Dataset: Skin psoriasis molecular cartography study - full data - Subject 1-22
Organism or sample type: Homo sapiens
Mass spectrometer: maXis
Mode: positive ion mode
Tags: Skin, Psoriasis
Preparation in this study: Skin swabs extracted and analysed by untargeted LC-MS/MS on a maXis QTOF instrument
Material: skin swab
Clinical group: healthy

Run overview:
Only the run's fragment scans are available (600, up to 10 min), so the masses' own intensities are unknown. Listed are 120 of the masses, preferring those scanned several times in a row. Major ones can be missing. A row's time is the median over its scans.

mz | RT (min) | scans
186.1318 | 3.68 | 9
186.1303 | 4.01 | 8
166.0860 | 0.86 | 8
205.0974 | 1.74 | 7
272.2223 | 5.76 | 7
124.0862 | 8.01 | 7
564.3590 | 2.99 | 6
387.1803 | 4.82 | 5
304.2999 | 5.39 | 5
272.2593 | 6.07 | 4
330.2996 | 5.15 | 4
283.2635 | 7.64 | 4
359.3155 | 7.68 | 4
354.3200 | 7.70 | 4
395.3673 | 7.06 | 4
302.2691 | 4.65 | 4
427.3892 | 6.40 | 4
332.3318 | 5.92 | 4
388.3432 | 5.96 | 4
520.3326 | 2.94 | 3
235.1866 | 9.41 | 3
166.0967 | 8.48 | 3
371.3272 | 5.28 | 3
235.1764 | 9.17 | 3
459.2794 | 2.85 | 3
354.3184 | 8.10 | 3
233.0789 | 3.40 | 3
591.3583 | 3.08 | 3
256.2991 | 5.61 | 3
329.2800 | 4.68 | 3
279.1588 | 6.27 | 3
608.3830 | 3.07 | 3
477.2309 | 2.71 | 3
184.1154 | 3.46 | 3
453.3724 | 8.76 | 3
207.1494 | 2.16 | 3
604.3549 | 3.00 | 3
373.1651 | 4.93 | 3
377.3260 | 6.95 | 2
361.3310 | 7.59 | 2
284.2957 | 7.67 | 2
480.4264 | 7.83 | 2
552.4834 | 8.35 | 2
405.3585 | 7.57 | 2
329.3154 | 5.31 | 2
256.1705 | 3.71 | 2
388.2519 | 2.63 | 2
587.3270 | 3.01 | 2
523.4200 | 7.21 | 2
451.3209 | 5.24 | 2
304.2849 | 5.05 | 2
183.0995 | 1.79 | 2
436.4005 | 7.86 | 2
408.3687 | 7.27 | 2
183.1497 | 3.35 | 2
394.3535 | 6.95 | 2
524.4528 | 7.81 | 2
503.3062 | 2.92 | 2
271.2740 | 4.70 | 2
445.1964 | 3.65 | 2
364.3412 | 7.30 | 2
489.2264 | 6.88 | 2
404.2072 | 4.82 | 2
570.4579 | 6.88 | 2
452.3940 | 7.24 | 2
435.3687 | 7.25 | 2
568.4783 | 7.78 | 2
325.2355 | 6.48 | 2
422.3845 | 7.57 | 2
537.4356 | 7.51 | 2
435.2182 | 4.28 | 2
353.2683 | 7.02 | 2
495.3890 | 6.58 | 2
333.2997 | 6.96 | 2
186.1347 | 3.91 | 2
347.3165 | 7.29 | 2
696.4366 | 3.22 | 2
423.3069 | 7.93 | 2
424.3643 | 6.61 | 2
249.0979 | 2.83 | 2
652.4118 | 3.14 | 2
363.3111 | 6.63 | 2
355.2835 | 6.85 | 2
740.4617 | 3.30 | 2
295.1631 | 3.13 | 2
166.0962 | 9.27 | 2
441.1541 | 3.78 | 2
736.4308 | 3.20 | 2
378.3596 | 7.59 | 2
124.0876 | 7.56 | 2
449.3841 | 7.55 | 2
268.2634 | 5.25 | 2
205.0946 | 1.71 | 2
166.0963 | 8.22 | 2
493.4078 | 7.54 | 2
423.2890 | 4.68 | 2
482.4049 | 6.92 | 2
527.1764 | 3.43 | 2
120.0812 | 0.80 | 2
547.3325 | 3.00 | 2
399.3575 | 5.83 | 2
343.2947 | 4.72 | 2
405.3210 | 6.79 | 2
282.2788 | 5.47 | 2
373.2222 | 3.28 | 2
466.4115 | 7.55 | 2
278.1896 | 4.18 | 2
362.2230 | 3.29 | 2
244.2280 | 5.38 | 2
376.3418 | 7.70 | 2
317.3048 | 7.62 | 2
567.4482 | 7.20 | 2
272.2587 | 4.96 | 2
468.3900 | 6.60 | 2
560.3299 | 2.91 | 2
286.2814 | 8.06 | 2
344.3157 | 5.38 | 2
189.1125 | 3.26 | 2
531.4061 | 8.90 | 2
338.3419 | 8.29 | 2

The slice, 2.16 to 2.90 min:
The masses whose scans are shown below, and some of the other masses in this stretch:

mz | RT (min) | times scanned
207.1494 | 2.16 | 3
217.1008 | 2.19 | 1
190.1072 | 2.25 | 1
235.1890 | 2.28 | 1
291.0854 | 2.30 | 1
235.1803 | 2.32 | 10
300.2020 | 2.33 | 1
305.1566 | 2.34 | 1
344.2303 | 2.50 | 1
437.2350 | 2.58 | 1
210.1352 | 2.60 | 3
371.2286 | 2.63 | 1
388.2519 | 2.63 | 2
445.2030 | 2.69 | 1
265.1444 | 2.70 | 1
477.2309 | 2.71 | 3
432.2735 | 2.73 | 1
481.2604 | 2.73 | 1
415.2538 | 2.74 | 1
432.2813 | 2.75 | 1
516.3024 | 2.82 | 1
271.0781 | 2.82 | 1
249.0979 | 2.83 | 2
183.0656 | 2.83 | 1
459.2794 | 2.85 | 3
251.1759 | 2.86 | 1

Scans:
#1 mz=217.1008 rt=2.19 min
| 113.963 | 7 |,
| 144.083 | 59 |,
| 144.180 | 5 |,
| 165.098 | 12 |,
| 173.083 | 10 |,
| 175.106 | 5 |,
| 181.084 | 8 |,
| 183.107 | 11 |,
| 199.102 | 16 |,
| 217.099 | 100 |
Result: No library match. Tentative formulas, best first: C9H17N2O2S+, score 0.09.

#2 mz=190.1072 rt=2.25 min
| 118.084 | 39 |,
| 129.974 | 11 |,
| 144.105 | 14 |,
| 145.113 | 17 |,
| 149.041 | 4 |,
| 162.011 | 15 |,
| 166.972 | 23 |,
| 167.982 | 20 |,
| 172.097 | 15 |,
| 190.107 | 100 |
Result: Ion formula C8H16NO4+; adduct and structure open.

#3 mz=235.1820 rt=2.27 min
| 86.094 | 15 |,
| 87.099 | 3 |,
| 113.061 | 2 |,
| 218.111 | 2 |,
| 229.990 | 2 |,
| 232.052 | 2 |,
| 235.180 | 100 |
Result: Best ion formula, uncertain: C14H23N2O+. This scan alone may not settle the call.

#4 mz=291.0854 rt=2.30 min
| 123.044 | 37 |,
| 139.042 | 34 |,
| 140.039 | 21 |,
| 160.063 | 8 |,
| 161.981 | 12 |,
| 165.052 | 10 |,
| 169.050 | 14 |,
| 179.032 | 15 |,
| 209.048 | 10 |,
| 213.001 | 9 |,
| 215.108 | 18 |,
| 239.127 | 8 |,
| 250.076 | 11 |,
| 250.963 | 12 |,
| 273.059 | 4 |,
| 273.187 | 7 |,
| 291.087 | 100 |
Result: Likely formula C15H14O6 ([M+H]+, ion C15H15O6+).

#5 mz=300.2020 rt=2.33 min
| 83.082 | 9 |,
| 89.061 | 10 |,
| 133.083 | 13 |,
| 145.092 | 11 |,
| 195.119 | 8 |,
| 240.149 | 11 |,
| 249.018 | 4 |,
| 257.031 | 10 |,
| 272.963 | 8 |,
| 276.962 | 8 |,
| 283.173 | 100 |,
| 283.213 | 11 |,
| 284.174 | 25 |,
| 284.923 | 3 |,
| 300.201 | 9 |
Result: Best ion formula, uncertain: C12H30NO7+. This ion alone may not settle the call.
Peak formulas, by exact mass: 89.061 C4H9O2+; 283.173 C12H27O7+; 300.201 precursor

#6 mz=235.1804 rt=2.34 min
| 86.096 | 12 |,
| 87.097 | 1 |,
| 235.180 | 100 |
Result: Likely formula C14H22N2O ([M+H]+, ion C14H23N2O+).
Peak formulas, by exact mass: 86.096 C5H12N+; 235.180 precursor

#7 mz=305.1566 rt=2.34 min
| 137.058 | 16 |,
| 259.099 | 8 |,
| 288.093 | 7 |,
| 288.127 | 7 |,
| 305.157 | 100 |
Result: Ion formula C12H26NaO7+; adduct and structure open. This ion alone may not settle the call.

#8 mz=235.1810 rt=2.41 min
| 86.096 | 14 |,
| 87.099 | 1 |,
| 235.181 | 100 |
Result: Likely formula C14H22N2O ([M+H]+, ion C14H23N2O+).
Peak formulas, by exact mass: 86.096 C5H12N+; 235.181 precursor

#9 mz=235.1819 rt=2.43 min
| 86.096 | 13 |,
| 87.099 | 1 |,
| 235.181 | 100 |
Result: Likely formula C14H22N2O ([M+H]+, ion C14H23N2O+).
Peak formulas, by exact mass: 86.096 C5H12N+; 235.181 precursor

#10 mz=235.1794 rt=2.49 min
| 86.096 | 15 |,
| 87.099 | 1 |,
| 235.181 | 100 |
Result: Likely formula C14H22N2O ([M+H]+, ion C14H23N2O+).
Peak formulas, by exact mass: 86.096 C5H12N+; 235.181 precursor

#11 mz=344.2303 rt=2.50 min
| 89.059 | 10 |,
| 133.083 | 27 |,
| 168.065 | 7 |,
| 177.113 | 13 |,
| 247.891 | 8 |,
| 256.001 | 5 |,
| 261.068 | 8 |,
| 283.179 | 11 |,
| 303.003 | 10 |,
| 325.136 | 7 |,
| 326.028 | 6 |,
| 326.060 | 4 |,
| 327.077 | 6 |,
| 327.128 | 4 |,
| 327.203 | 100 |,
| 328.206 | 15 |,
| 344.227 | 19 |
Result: [M+NH4]+ of C14H30O8, probably heptaethylene glycol, OCCOCCOCCOCCOCCOCCOCCO. This scan alone may not settle the call.
Peak formulas, by exact mass: 89.059 C4H9O2+ from *CCOCCO; 168.065 C8H10NO3+; 177.113 C8H17O4+ from *CCOCCOCCOCCO; 327.203 C14H31O8+; 344.227 precursor
Ranked candidates for C14H30O8 [M+NH4]+: heptaethylene glycol, OCCOCCOCCOCCOCCOCCOCCO, p=0.76; other, p=0.24

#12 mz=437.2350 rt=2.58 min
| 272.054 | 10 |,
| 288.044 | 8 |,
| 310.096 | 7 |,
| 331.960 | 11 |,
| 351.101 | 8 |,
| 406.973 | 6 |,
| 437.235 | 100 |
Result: Best ion formula, uncertain: C18H38NaO10+. This ion alone may not settle the call.

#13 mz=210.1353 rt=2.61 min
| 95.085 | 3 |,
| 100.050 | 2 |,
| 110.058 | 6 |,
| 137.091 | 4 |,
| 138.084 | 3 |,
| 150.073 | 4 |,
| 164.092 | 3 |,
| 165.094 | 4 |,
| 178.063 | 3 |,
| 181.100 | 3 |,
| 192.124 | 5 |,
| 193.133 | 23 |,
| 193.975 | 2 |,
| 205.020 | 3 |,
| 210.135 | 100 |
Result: [M+H]+ of C9H15N5O; probably minoxidil, N=c1nc(N2CCCCC2)cc(N)n1O or a near isomer. Likely class: Organonitrogen compounds.
Peak formulas, by exact mass: 100.050 C3H6N3O+; 110.058 C4H6N4+•; 164.092 C7H10N5+; 192.124 C9H14N5+; 193.133 C9H15N5+•; 210.135 precursor
Ranked candidates for C9H15N5O [M+H]+: minoxidil, N=c1nc(N2CCCCC2)cc(N)n1O, p=0.59; other, p=0.41

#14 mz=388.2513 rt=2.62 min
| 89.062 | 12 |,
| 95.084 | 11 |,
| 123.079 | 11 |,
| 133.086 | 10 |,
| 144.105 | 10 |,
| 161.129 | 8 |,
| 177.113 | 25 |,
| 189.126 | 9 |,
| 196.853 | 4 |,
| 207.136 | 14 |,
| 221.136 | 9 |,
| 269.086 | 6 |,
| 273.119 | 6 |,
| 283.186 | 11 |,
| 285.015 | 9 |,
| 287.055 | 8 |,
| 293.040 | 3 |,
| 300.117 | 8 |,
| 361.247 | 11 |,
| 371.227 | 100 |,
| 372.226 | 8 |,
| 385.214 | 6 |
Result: [M+NH4]+ of C16H34O9, probably Octaethylene glycol, OCCOCCOCCOCCOCCOCCOCCOCCO. This scan alone may not settle the call.
Peak formulas, by exact mass: 133.086 C6H13O3+ from *CCOCCOCCO; 177.113 C8H17O4+ from *CCOCCOCCOCCO; 189.126 C13H17O+; 207.136 C13H19O2+; 273.119 C9H21O9+; 371.227 C16H35O9+
Ranked candidates for C16H34O9 [M+NH4]+: Octaethylene glycol, OCCOCCOCCOCCOCCOCCOCCOCCO, p=0.80; other, p=0.20

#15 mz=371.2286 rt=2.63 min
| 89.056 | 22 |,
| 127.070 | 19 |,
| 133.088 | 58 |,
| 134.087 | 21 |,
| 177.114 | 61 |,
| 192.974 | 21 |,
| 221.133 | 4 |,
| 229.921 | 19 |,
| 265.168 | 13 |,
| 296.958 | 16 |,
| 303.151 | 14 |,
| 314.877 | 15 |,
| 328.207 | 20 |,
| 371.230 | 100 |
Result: Best ion formula, uncertain: C16H35O9+. Some main peaks are unassigned, so the spectrum may be mixed.

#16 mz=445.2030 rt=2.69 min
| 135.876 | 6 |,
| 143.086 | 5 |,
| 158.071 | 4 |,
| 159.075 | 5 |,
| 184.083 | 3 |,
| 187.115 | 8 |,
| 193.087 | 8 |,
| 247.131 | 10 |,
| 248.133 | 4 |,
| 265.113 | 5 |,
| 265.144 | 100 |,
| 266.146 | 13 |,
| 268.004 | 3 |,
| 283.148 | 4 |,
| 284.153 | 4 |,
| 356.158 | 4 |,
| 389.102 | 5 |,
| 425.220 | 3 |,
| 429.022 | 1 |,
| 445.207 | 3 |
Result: Likely formula C21H32O10 ([M+H]+, ion C21H33O10+). This scan alone may not settle the call.
Peak formulas, by exact mass: 143.086 C11H11+; 193.087 C11H13O3+; 247.131 C15H19O3+; 265.144 C15H21O4+; 445.207 precursor
Ranked candidates for C21H32O10 [M+H]+: dihydrophaseic acid 4-O-glucoside, CC(C=CC1(O)C2(C)COC1(C)CC(OC1OC(CO)C(O)C(O)C1O)C2)=CC(=O)O, p=0.17; other, p=0.83

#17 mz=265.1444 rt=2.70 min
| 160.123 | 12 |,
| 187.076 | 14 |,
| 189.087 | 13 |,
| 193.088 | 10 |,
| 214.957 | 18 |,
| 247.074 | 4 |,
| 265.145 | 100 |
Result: Ion formula C15H21O4+; adduct and structure open. This scan alone may not settle the call.

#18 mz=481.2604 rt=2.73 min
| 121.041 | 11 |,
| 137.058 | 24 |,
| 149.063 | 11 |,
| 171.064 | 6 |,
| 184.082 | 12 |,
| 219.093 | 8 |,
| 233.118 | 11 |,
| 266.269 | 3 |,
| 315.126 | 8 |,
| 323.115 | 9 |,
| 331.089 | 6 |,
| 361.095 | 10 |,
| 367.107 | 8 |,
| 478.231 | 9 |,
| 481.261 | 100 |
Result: Best ion formula, uncertain: C20H42NaO11+. This ion alone may not settle the call.

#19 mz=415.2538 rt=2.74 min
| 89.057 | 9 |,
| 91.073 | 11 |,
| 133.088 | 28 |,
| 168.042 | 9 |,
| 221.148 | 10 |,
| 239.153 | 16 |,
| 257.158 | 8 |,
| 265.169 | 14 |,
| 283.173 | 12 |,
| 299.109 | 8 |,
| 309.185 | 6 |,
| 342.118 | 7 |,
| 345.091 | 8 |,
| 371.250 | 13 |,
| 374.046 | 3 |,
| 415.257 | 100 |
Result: Ion formula C18H39O10+; adduct and structure open. This scan alone may not settle the call.

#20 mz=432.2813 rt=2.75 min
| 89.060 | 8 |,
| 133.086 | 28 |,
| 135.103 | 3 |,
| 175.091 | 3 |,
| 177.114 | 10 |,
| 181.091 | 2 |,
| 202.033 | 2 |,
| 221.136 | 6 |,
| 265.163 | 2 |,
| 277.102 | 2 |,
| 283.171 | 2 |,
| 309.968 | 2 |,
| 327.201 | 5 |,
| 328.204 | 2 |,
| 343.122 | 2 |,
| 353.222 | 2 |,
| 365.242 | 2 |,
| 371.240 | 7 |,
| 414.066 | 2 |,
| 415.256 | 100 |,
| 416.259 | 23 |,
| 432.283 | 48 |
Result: [M+NH4]+ of C18H38O10, probably Nonaethylene glycol, OCCOCCOCCOCCOCCOCCOCCOCCOCCO. Likely class: Organooxygen compounds.
Peak formulas, by exact mass: 89.060 C4H9O2+ from *CCOCCO; 133.086 C6H13O3+ from *CCOCCOCCO; 177.114 C11H15NO+•; 327.201 C14H31O8+ from *OCCOCCOCCOCCOCCOCCOCCO; 415.256 C18H39O10+; 432.283 precursor
Ranked candidates for C18H38O10 [M+NH4]+: Nonaethylene glycol, OCCOCCOCCOCCOCCOCCOCCOCCOCCO, p=0.85; other, p=0.15

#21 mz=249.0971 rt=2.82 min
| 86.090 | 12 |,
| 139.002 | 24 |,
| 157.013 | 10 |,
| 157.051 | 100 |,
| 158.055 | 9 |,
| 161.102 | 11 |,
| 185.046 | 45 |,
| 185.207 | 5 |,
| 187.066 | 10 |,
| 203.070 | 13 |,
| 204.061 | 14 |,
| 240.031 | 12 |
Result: Best ion formula, uncertain: C10H17O7+. This scan alone may not settle the call.

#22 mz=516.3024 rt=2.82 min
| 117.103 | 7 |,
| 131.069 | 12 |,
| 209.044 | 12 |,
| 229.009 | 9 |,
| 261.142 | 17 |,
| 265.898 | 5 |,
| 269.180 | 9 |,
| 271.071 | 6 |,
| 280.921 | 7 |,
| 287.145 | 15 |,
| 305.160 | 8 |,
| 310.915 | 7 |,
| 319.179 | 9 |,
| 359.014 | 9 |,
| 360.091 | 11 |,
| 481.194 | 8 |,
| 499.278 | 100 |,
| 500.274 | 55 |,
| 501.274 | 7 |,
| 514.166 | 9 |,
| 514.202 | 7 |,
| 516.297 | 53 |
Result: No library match. Tentative formulas, best first: C23H42N5O8+, score 0.17. Mass differences fit NH3 to 499.278. Low-mass fragments fit 117.103 C5H13N2O+.

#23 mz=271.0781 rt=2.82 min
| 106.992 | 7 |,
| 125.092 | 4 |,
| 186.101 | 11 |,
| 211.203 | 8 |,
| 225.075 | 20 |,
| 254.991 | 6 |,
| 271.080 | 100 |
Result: Ion formula C10H16NaO7+; adduct and structure open. This ion alone may not settle the call.

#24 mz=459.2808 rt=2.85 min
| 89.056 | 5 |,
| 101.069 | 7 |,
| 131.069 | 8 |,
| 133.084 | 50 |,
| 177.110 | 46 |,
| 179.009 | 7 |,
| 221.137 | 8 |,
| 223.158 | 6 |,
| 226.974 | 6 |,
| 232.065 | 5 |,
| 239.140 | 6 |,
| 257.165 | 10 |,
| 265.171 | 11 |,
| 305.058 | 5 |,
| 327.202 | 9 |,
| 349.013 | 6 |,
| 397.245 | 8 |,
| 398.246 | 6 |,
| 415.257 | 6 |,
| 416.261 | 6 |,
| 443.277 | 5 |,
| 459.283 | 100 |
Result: Ion formula C20H43O11+; adduct and structure open.

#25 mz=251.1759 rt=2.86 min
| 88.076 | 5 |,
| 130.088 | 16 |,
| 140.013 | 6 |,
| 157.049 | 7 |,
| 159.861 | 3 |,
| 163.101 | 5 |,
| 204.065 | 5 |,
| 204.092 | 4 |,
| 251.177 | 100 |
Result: Best ion formula, uncertain: C14H23N2O2+. This scan alone may not settle the call.

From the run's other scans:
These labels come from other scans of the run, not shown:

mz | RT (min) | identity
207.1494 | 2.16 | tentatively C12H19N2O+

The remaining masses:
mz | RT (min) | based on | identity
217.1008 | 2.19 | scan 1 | unknown
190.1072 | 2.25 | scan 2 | probably C8H16NO4+
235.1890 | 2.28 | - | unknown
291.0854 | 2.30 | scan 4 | probably C15H14O6 [M+H]+
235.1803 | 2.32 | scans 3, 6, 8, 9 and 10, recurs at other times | probably C14H22N2O [M+H]+ (perhaps background, or a peak's tail)
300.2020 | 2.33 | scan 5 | tentatively C12H30NO7+
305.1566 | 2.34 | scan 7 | probably C12H26NaO7+
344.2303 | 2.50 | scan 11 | likely heptaethylene glycol, C14H30O8 [M+NH4]+, usually a lab contaminant
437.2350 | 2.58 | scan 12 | tentatively C18H38NaO10+
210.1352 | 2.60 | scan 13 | likely minoxidil or an isomer, C9H15N5O [M+H]+
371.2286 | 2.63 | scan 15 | tentatively C16H35O9+ (the spectrum may be mixed), in a PEG-type series, so probably a contaminant
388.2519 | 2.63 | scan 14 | likely Octaethylene glycol, C16H34O9 [M+NH4]+, usually a lab contaminant
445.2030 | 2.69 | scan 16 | probably C21H32O10 [M+H]+
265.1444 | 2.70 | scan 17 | probably C15H21O4+
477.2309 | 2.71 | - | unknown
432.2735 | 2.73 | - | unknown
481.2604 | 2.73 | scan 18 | tentatively C20H42NaO11+
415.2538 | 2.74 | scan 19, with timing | probably [M+H]+ of the molecule that gives 432.2813 (likely Nonaethylene glycol), usually a lab contaminant
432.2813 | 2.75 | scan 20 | likely Nonaethylene glycol, C18H38O10 [M+NH4]+, usually a lab contaminant
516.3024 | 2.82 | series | likely an ethoxylated polymer, one of a series with steps of C2H4O
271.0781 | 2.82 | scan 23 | probably C10H16NaO7+
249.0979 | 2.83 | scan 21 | tentatively C10H17O7+
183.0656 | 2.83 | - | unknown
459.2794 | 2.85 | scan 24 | probably C20H43O11+, in a PEG-type series, so probably a contaminant
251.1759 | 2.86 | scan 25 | tentatively C14H23N2O2+

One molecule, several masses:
- At 2.75 min, 2 masses probably come from one molecule, likely Nonaethylene glycol (C18H38O10), usually a lab contaminant: 432.2813 [M+NH4]+ and 415.2538 [M+H]+.